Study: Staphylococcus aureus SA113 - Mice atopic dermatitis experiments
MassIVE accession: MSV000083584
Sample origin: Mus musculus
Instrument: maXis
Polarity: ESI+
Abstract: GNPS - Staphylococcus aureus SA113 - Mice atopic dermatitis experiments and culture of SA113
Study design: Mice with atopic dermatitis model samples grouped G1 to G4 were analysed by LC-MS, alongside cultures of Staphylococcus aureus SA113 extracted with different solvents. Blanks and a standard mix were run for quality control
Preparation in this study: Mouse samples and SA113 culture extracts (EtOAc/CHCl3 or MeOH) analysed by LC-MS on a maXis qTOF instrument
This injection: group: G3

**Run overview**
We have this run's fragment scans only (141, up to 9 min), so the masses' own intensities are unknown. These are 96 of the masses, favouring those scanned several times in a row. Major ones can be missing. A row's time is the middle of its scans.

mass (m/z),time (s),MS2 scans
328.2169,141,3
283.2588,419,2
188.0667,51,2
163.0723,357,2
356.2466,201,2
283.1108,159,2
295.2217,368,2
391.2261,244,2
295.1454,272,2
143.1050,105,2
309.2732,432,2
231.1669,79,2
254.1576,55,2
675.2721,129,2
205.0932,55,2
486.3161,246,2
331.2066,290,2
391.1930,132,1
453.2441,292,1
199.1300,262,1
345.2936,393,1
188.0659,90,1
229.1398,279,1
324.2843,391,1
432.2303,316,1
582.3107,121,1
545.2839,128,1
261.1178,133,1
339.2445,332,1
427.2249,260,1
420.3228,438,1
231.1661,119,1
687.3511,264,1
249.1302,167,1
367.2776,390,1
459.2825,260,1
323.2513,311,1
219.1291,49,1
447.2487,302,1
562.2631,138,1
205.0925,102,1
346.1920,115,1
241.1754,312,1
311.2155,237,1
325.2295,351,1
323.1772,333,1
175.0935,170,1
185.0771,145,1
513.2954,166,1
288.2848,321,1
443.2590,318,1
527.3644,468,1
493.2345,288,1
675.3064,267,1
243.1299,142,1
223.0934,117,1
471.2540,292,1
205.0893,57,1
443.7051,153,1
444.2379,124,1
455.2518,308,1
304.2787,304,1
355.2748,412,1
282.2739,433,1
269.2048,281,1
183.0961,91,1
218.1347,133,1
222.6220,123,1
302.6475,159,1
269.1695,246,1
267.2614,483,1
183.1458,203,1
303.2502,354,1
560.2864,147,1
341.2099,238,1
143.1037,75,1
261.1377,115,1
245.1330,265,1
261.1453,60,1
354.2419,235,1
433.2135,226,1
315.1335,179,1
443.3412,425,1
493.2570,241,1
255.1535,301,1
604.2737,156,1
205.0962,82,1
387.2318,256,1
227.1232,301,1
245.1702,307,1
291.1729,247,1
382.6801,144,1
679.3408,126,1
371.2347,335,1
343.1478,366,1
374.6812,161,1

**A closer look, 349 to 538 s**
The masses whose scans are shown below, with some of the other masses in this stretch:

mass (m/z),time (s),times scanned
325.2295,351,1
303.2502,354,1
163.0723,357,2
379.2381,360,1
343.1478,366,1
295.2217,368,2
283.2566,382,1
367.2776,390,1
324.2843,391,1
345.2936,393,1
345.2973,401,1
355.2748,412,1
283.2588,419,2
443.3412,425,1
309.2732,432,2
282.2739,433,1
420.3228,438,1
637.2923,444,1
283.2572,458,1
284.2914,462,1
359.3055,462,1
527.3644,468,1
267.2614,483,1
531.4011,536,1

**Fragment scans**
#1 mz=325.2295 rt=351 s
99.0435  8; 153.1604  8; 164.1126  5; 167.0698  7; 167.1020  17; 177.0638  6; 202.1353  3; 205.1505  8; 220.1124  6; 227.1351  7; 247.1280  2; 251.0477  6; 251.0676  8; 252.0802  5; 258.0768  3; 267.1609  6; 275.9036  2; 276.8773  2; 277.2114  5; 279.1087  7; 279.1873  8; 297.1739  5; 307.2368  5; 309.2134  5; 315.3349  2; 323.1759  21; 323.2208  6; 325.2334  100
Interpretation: Best ion formula, uncertain: C17H34NaO4+. This ion alone may not settle the call.

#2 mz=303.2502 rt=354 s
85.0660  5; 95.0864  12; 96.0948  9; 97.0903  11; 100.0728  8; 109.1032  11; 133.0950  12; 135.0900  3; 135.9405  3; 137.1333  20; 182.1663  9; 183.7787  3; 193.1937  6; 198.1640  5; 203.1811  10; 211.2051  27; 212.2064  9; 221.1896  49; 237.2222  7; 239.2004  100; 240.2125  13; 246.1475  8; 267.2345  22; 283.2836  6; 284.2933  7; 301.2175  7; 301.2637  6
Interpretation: Best ion formula, uncertain: C17H35O4+.
Annotated peaks:
85.0660 C5H9O+
95.0864 C7H11+
137.1333 C10H17+
193.1937 C14H25+
203.1811 C15H23+
211.2051 C14H27O+ loss of C3H8O3
221.1896 C15H25O+
237.2222 C16H29O+
239.2004 C15H27O2+
267.2345 C17H31O2+ loss of 2 H2O

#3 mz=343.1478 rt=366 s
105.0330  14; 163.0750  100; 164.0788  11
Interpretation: Tentatively Di(propylene glycol) dibenzoate, CC(COCC(C)OC(=O)c1ccccc1)OC(=O)c1ccccc1 (C20H22O5, [M+H]+).
Chance of each structure for C20H22O5 [M+H]+:
Di(propylene glycol) dibenzoate, CC(COCC(C)OC(=O)c1ccccc1)OC(=O)c1ccccc1, p=0.61
2-(2-benzoyloxypropoxy)propyl benzoate, CC(COC(=O)c1ccccc1)OCC(C)OC(=O)c1ccccc1, p=0.11
3-(3-benzoyloxypropoxy)propyl benzoate, O=C(OCCCOCCCOC(=O)c1ccccc1)c1ccccc1, p=0.10
2-(1-benzoyloxypropan-2-yloxy)propyl benzoate, CC(COC(=O)c1ccccc1)OC(C)COC(=O)c1ccccc1, p=0.09
something else, p=0.09
Annotated peaks:
105.0330 C7H5O+
163.0750 C10H11O2+ loss of C10H12O3

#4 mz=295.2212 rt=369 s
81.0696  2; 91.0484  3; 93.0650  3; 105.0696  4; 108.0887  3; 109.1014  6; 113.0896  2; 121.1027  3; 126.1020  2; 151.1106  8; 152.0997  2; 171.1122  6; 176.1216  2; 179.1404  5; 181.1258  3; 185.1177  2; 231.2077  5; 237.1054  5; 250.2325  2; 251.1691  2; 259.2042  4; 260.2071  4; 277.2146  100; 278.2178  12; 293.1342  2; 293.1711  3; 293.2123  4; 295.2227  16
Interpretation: Mass differences fit H2O to 277.2146. Candidate ion formulas, none certain: C13H31N2O5+, score 0.24. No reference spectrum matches.

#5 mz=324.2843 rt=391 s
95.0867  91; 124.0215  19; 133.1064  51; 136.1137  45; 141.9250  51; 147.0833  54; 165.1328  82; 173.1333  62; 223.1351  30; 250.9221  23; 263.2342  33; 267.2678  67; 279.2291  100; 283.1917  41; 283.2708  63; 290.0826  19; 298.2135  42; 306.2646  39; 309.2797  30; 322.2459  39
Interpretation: Mass differences fit C2H7N to 279.2291. Low-mass fragments fit 95.0867 C7H11+. No confident formula. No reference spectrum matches.

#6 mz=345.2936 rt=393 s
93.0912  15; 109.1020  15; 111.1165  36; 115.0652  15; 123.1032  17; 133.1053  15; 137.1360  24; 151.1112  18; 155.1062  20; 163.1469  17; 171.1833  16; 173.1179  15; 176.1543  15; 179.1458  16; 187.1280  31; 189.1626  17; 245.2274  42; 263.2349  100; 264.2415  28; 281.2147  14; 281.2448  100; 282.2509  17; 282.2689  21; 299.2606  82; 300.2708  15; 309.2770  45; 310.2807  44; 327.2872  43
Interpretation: Mass differences fit H2O to 327.2872, 2 H2O to 309.2770. Low-mass fragments fit 111.1165 C8H15+, 109.1020 C8H13+. No confident formula. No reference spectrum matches.

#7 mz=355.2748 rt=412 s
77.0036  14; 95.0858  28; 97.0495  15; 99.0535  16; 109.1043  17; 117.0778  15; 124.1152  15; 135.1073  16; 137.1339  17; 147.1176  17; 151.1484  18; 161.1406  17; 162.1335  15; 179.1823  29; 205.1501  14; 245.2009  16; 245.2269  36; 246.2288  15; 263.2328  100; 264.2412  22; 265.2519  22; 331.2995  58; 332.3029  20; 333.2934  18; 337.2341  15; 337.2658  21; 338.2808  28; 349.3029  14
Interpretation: Mass differences fit H2O to 337.2658. Low-mass fragments fit 161.1406 C6H17N4O+, 147.1176 C11H15+, 137.1339 C10H17+, 97.0495 C3H5N4+. No confident formula. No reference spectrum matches.

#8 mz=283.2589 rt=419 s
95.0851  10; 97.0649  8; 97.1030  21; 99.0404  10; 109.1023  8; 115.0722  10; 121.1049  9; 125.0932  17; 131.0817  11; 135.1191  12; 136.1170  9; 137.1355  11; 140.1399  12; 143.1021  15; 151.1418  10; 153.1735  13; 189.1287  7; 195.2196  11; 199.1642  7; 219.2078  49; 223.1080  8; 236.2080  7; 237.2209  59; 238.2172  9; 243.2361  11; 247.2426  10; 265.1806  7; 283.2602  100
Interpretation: Mass differences fit C2H6O to 237.2209. No confident formula. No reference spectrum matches.

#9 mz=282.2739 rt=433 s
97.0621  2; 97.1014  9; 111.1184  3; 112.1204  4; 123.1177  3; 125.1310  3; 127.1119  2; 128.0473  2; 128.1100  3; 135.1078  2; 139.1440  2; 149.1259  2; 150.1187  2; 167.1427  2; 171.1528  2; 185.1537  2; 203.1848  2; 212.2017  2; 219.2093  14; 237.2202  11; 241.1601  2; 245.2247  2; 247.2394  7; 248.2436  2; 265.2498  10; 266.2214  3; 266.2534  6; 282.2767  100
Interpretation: Best ion formula, uncertain: C18H36NO+. A better scan would help confirm this.

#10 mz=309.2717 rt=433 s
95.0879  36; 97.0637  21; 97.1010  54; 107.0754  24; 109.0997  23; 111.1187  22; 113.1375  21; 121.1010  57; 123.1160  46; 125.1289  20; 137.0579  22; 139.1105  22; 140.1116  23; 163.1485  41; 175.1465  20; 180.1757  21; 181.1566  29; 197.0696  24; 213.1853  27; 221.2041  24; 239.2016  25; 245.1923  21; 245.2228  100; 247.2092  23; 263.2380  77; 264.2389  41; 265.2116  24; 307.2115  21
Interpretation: Low-mass fragments fit 97.1010 C7H13+. No confident formula. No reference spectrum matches.

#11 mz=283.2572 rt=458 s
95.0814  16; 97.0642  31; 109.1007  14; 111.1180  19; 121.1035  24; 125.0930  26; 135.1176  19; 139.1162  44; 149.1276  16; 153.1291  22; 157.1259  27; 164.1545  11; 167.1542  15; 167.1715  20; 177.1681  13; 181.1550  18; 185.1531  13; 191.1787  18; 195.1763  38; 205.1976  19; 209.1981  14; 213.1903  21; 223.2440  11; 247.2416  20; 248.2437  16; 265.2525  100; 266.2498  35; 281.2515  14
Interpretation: No confident formula. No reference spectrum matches.

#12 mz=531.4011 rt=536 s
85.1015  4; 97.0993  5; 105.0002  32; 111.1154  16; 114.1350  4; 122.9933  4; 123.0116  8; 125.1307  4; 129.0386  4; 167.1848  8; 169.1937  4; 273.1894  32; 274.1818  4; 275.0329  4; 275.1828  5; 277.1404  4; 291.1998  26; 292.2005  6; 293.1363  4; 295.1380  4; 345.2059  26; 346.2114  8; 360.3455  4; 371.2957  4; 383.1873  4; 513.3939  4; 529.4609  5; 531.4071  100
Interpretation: Likely CCCCCCCCCCCCOC(=O)CCSCCC(=O)OCCCCCCC(O)CCCCC or a close isomer (C30H58O5S, [M+H]+).
Chance of each structure for C30H58O5S [M+H]+:
CCCCCCCCCCCCOC(=O)CCSCCC(=O)OCCCCCCC(O)CCCCC, p=0.22
Didodecyl 3,3'-sulphinylbispropionate, CCCCCCCCCCCCOC(=O)CC[S+]([O-])CCC(=O)OCCCCCCCCCCCC, p=0.21
something else, p=0.57
Annotated peaks:
85.1015 C6H13+
105.0002 C3H5O2S+
123.0116 C3H7O3S+
129.0386 C6H9OS+
169.1937 C12H25+
273.1894 C15H29O2S+
291.1998 C15H31O3S+
371.2957 C22H43O2S+ loss of C8H16O3
513.3939 C30H57O4S+ loss of H2O
531.4071 C30H59O5S+ precursor

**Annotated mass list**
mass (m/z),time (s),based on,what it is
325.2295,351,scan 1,tentatively C17H34NaO4+
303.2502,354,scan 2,tentatively C17H35O4+
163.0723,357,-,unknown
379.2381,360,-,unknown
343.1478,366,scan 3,"tentatively Di(propylene glycol) dibenzoate, C20H22O5 [M+H]+, usually a lab contaminant"
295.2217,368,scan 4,unknown
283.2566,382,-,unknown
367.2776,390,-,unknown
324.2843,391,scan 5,unknown
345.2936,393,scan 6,unknown
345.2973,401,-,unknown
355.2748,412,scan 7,unknown
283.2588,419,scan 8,unknown
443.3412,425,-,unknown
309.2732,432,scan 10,unknown
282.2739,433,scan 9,tentatively C18H36NO+
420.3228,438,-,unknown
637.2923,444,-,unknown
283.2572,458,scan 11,unknown
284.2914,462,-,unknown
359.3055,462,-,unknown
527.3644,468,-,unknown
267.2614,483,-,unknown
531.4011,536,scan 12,"likely CCCCCCCCCCCCOC(=O)CCSCCC(=O)OCCCCCCC(O)CCCCC or an isomer, C30H58O5S [M+H]+, usually a lab contaminant"